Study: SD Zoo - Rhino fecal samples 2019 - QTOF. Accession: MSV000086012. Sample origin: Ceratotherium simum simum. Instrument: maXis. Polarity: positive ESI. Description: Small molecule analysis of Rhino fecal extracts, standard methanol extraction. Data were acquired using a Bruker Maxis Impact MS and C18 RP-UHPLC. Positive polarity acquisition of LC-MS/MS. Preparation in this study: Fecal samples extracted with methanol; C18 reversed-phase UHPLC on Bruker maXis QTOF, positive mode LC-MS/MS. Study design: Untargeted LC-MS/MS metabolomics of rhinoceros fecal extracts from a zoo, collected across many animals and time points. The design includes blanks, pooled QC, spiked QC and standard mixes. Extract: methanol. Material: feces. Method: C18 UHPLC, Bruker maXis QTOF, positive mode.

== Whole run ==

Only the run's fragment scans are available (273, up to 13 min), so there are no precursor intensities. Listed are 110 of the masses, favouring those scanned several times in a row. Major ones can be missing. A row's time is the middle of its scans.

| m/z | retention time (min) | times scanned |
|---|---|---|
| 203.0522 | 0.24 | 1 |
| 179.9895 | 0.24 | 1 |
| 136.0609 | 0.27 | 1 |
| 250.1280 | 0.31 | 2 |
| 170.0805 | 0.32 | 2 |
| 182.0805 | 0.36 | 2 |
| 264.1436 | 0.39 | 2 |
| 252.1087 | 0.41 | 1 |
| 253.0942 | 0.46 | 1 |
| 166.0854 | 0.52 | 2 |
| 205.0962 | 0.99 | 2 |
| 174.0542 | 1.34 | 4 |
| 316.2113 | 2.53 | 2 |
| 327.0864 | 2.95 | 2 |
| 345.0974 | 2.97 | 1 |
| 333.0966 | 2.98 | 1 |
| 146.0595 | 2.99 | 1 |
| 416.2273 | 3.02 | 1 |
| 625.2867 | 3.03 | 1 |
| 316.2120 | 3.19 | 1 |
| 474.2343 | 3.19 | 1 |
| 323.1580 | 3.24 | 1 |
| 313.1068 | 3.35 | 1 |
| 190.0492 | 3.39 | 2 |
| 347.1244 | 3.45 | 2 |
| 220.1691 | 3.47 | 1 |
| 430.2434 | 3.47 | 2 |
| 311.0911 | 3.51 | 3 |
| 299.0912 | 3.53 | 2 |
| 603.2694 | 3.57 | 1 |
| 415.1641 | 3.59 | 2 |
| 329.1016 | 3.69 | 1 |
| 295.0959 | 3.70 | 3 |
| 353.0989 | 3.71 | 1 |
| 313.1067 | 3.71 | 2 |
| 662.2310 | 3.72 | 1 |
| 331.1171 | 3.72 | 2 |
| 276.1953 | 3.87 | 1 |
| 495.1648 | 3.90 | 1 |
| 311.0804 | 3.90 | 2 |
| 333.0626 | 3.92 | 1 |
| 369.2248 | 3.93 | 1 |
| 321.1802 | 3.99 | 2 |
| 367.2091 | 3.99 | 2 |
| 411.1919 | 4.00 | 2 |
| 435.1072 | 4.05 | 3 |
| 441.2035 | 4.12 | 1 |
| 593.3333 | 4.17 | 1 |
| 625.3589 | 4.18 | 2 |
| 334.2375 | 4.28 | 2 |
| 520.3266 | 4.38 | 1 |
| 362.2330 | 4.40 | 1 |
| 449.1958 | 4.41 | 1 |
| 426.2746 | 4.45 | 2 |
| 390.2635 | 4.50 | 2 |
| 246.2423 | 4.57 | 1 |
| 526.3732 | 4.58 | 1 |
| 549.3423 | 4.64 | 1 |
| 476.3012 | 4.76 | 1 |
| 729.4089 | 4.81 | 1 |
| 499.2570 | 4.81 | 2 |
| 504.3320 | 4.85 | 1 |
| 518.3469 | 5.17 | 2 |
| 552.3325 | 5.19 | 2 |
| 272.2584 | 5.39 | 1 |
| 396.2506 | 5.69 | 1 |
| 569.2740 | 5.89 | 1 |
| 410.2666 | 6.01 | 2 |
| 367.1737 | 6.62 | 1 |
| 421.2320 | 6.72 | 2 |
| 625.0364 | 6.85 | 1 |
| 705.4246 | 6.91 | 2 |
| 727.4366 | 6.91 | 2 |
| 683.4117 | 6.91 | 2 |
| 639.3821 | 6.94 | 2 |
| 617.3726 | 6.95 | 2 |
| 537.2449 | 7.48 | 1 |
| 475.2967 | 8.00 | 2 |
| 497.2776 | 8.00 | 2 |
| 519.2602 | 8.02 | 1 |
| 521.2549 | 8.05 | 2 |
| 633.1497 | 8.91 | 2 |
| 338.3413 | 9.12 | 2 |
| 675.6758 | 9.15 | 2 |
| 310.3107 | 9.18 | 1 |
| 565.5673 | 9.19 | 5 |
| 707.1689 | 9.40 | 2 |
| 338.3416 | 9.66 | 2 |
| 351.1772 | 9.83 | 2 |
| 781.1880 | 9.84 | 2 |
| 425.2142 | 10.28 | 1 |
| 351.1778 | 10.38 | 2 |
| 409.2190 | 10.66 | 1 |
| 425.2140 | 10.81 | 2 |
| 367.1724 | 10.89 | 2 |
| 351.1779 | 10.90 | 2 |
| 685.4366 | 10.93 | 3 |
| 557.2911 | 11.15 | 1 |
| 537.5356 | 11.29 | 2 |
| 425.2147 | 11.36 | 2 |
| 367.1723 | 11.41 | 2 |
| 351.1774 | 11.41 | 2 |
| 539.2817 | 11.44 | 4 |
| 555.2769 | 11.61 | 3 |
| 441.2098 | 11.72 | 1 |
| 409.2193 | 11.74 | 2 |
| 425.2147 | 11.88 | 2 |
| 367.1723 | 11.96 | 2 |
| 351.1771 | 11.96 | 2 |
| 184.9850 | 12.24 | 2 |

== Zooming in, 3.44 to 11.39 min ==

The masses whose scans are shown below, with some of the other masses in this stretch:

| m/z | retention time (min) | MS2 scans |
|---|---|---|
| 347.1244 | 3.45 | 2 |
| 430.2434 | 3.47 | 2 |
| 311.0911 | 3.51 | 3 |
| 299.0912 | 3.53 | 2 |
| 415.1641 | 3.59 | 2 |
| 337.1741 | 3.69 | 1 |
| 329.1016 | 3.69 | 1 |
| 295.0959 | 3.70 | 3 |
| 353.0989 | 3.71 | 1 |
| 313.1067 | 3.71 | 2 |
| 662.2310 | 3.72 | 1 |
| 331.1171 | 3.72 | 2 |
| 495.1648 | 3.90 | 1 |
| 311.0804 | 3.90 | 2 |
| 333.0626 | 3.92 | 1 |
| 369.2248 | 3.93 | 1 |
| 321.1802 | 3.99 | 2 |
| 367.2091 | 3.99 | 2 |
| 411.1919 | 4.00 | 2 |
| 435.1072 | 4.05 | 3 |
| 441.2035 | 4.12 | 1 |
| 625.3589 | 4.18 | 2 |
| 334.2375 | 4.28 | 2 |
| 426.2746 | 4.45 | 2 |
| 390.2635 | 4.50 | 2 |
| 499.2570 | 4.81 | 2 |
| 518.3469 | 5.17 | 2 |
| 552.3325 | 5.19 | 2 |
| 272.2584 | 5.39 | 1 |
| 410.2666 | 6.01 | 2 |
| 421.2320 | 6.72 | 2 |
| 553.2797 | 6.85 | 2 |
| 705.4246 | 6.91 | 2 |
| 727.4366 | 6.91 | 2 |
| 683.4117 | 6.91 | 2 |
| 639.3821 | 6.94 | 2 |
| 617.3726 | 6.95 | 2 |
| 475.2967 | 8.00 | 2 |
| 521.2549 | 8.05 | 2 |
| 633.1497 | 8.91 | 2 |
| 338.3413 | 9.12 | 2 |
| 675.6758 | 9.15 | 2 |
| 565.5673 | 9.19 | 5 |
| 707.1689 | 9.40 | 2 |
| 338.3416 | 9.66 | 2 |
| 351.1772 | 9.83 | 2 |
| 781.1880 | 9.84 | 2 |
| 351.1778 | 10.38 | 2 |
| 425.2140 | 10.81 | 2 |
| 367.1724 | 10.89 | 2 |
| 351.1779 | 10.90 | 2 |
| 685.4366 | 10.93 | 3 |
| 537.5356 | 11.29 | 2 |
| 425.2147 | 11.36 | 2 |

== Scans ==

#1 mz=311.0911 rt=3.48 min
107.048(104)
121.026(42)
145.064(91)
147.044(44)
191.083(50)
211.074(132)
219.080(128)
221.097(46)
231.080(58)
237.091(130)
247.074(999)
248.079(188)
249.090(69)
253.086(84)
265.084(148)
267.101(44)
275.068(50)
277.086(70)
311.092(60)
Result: Precursor loses CH2O2 to 265.084, CH2O2 + H2O to 247.074, C2H2O3 to 237.091. Likely formula C18H14O5 ([M+H]+, ion C18H15O5+). (p = 0.88)

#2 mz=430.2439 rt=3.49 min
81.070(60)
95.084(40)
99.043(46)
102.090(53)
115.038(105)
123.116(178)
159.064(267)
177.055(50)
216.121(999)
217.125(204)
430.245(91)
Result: Assigned ions: 216.121 C10H18NO4+, 159.064 C7H11O4+, 123.116 C9H15+, 115.038 C5H7O3+, 102.090 C5H12NO+, 81.070 C6H9+. [M+H]+ of C21H35NO8, probably COC(=O)CCC(=O)OCCN1C(C)(C)CC(OC(=O)CCC(=O)OC)CC1(C)C. (p = 0.77). Class: Carboxylic acids and derivatives.
Possible structures for C21H35NO8 [M+H]+ (probability): COC(=O)CCC(=O)OCCN1C(C)(C)CC(OC(=O)CCC(=O)OC)CC1(C)C: 77%; not listed: 23%

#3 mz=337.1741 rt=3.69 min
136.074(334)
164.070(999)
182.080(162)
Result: Fragments: 164.070 C9H10NO2+, 136.074 C8H10NO+. Tentative composition C17H25N2O5+. (p = 0.54)

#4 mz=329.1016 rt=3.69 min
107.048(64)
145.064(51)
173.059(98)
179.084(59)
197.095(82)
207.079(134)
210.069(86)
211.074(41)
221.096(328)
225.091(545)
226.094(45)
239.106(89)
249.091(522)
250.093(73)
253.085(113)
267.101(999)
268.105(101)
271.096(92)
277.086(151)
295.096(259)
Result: Likely formula C18H16O6 ([M+H]+, ion C18H17O6+). (p = 0.79)

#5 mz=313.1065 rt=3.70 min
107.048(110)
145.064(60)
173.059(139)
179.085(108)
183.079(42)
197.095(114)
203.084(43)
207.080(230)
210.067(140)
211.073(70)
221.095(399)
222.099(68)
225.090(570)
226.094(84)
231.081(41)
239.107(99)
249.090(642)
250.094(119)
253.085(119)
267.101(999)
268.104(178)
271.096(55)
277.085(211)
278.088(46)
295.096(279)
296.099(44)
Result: Precursor loses H2O to 295.096, 2 H2O to 277.085, CH2O2 to 267.101, CH2O2 + H2O to 249.090. Likely formula C18H16O5 ([M+H]+, ion C18H17O5+). (p = 0.90)

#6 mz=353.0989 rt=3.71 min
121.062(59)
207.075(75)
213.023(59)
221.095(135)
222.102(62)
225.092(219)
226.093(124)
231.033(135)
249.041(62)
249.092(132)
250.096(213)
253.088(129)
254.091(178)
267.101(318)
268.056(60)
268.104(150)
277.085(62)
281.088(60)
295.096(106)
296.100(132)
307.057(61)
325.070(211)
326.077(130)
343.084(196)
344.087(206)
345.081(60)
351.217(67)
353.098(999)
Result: Precursor loses C2H6O to 307.057. Tentative composition C18H18NaO6+. A better scan would help confirm this.

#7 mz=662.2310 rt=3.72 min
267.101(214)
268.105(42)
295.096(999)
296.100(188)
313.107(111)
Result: Tentative formulas, best first: C28H40NO17+ 0.14. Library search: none.

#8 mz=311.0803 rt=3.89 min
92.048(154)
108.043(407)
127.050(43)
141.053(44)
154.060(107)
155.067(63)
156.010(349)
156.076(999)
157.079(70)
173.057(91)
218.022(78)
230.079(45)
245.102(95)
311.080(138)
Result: [M+H]+ of C12H14N4O4S, probably Sulfadimethoxine, COc1cc(NS(=O)(=O)c2ccc(N)cc2)nc(OC)n1. (p = 0.79). Class: Benzene and substituted derivatives.
Possible structures for C12H14N4O4S [M+H]+ (probability): Sulfadimethoxine, COc1cc(NS(=O)(=O)c2ccc(N)cc2)nc(OC)n1: 79%; sulphamoprine, COc1cc(OC)nc(NS(=O)(=O)c2ccc(N)cc2)n1: 9%; Sulfadoxine, COc1ncnc(NS(=O)(=O)c2ccc(N)cc2)c1OC: 5%; not listed: 7%

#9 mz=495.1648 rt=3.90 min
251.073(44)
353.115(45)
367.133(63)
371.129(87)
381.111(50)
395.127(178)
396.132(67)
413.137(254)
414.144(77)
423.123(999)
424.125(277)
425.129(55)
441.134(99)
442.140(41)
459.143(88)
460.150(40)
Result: Tentative composition C27H27O9+. (p = 0.52)

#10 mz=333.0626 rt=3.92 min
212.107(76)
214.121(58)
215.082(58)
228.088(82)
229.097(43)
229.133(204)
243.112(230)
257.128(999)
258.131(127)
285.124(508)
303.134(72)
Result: Comes out with scan 8, and together they fit one molecule, C12H14N4O4S, as [M+H]+ there and [M+Na]+ here. That would make the ion C12H14N4NaO4S+.

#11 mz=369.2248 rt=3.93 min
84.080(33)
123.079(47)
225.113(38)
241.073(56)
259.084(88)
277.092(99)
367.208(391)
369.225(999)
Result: Tentative composition C18H34NaO6+. A better scan would help confirm this.

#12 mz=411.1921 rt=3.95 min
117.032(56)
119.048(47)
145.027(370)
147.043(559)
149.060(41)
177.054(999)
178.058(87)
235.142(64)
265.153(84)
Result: [M+H]+ of C23H26N2O5, probably COc1cc(C=CC(=O)NCCCCNC(=O)C=Cc2ccc(O)cc2)ccc1O. (p = 0.72). Class: Cinnamic acids and derivatives.
Possible structures for C23H26N2O5 [M+H]+ (probability): COc1cc(C=CC(=O)NCCCCNC(=O)C=Cc2ccc(O)cc2)ccc1O: 72%; Coumaroyl feruloylputrescine, COc1cc(C=CC(=O)N(CCCCN)C(=O)C=Cc2ccc(O)cc2)ccc1O: 4%; not listed: 24%

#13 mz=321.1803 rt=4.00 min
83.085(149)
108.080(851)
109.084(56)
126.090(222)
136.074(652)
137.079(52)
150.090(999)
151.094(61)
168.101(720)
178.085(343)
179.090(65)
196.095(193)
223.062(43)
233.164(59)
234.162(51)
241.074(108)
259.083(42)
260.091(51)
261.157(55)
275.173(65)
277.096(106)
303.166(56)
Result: Fragments: 168.101 C9H14NO2+, 150.090 C9H12NO+, 136.074 C8H10NO+, 108.080 C7H10N+. Likely formula C17H24N2O4 ([M+H]+, ion C17H25N2O4+). (p = 0.89)

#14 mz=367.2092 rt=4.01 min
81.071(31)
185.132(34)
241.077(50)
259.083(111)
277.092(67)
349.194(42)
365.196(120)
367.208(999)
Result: Tentative composition C18H32NaO6+. A better scan would help confirm this.

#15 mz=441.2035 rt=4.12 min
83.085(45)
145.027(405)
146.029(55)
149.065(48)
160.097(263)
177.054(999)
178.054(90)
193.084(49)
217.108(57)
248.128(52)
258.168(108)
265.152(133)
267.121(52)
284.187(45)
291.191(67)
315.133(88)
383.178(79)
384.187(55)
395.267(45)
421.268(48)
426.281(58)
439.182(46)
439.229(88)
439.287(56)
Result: Fragment formulas: 177.054 C10H9O3+, 145.027 C9H5O2+. [M+H]+ of C24H28N2O6, probably Diferuloyl putrescine, COc1cc(C=CC(=O)NCCCCNC(=O)C=Cc2ccc(O)c(OC)c2)ccc1O. (p = 0.77). Class: Cinnamic acids and derivatives.
Possible structures for C24H28N2O6 [M+H]+ (probability): Diferuloyl putrescine, COc1cc(C=CC(=O)NCCCCNC(=O)C=Cc2ccc(O)c(OC)c2)ccc1O: 77%; not listed: 23%

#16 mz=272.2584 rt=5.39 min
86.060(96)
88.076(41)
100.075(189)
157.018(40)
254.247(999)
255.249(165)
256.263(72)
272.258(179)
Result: Fragment formulas: 254.247 C16H32NO+, 100.075 C5H10NO+, 88.076 C4H10NO+, 86.060 C4H8NO+. Likely formula C16H33NO2 ([M+H]+, ion C16H34NO2+). (p = 0.80).
Possible structures for C16H33NO2 [M+H]+ (probability): CCCCCCCCCCCCN1CCOC(O)C1 (in silico): 11%; not listed: 89%

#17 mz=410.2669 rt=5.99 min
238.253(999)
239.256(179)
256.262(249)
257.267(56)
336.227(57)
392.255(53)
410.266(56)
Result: Lipid LPE O-14:1 (C19H40NO6P, [M+H]+); chains and positions are not fixed. (p = 0.92)

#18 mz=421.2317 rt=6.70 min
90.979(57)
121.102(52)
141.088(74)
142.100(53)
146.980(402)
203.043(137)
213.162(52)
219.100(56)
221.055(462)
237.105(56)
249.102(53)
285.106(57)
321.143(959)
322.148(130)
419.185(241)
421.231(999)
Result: Likely formula C18H39O7P ([M+Na]+, ion C18H39NaO7P+). (p = 0.96). Class: Organic phosphoric acids and derivatives.
Possible structures for C18H39O7P [M+Na]+ (probability): Tri(butoxyethyl)phosphate, CCCCOCCOP(=O)(OCCOCCCC)OCCOCCCC: 17%; not listed: 83%

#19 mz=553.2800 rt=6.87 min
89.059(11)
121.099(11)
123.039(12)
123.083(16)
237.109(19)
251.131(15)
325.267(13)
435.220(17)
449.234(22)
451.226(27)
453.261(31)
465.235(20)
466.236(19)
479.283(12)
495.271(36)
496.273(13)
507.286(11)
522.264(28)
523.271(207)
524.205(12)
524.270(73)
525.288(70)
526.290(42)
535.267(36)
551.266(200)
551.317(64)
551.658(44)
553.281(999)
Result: Formula C28H34F2N8O2 ([M+H]+), rings plus double bonds: 15. No structure assigned.

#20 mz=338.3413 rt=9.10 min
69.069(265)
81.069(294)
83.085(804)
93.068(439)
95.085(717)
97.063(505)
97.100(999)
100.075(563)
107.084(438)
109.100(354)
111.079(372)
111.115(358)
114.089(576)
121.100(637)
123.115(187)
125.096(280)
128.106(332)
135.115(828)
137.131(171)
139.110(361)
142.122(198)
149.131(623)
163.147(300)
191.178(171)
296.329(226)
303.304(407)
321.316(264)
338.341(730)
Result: Fragments: 149.131 C11H17+, 135.115 C10H15+, 121.100 C9H13+, 97.100 C7H13+, 95.085 C7H11+, 83.085 C6H11+. Ion formula C22H44NO+; adduct and structure open. (p = 1.00) Class: Fatty Acyls.

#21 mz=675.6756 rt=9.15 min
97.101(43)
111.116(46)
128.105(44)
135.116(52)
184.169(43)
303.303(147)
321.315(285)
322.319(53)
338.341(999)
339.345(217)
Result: Fragment formulas: 338.341 C22H44NO+, 321.315 C22H41O+, 303.303 C22H39+, 135.116 C10H15+. Ion formula C44H87N2O2+; adduct and structure open. (p = 0.99) Class: Fatty Acyls.

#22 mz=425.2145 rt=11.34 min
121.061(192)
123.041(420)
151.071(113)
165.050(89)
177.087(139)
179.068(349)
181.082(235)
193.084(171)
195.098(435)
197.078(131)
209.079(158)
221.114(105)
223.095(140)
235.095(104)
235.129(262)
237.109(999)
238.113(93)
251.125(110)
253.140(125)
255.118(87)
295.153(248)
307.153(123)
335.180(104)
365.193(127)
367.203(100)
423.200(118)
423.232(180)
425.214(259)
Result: Likely formula C20H34O8 ([M+Na]+, ion C20H34NaO8+). (p = 0.90)

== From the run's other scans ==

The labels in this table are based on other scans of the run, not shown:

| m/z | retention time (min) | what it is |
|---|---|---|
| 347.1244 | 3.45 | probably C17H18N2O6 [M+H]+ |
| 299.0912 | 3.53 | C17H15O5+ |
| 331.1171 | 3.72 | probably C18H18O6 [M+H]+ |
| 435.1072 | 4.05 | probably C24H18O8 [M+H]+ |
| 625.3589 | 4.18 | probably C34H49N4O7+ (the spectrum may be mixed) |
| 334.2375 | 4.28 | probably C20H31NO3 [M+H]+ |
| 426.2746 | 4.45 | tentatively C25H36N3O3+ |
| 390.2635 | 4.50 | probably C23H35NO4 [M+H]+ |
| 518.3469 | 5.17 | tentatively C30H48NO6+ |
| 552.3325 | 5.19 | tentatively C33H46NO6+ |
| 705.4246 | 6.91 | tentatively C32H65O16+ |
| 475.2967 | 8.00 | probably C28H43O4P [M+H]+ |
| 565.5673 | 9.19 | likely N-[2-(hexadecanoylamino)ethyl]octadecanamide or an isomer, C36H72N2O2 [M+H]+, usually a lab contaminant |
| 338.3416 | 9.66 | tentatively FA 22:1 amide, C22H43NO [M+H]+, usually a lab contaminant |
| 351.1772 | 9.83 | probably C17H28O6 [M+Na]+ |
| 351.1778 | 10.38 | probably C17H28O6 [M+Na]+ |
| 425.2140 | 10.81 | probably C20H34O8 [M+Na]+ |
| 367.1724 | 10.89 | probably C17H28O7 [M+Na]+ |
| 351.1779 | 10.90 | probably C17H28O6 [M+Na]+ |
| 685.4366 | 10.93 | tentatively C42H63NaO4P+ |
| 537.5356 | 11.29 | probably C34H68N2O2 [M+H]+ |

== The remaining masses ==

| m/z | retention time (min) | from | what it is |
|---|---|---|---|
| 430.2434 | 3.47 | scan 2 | likely COC(=O)CCC(=O)OCCN1C(C)(C)CC(OC(=O)CCC(=O)OC)CC1(C)C, C21H35NO8 [M+H]+, usually a lab contaminant |
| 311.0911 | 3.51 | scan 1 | probably C18H14O5 [M+H]+ |
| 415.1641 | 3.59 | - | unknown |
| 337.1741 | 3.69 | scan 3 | tentatively C17H25N2O5+ |
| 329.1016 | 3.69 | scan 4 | probably C18H16O6 [M+H]+ |
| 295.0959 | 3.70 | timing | probably [M+H-2H2O]+ of the molecule that gives 331.1171 (C18H18O6) |
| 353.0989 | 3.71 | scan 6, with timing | probably [M+Na]+ of the molecule that gives 331.1171 (C18H18O6) |
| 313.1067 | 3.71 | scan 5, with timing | probably [M+H-H2O]+ of the molecule that gives 331.1171 (C18H18O6) |
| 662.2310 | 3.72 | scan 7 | unknown |
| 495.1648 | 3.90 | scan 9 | tentatively C27H27O9+ |
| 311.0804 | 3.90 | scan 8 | likely Sulfadimethoxine, C12H14N4O4S [M+H]+, often an added standard |
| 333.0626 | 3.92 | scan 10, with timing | probably [M+Na]+ of the molecule that gives 311.0804 (likely Sulfadimethoxine), often an added standard |
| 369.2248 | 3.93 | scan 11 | tentatively C18H34NaO6+ |
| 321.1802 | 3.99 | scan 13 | probably C17H24N2O4 [M+H]+ |
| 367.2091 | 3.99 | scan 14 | tentatively C18H32NaO6+ |
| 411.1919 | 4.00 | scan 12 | likely COc1cc(C=CC(=O)NCCCCNC(=O)C=Cc2ccc(O)cc2)ccc1O, C23H26N2O5 [M+H]+ |
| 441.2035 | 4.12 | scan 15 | likely Diferuloyl putrescine, C24H28N2O6 [M+H]+ |
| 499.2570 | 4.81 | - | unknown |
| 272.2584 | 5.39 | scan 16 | probably C16H33NO2 [M+H]+ |
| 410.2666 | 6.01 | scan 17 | LPE O-14:1, C19H40NO6P [M+H]+ |
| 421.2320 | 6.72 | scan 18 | probably C18H39O7P [M+Na]+ |
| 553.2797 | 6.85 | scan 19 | probably C28H34F2N8O2 [M+H]+ |
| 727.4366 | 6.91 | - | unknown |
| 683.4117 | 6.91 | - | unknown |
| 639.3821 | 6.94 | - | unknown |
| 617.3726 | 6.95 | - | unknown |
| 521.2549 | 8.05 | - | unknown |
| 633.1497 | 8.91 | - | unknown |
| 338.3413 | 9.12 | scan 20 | C22H44NO+ |
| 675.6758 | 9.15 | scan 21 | C44H87N2O2+ |
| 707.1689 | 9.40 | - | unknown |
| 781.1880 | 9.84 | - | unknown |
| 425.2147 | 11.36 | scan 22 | probably C20H34O8 [M+Na]+ |

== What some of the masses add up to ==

- At 3.72 min, 4 masses probably come from one molecule, C18H18O6: 331.1171 [M+H]+, 353.0989 [M+Na]+, 313.1067 [M+H-H2O]+ and 295.0959 [M+H-2H2O]+.
- At 3.90 min, 2 masses probably come from one molecule, likely Sulfadimethoxine (C12H14N4O4S), often an added standard: 311.0804 [M+H]+ and 333.0626 [M+Na]+.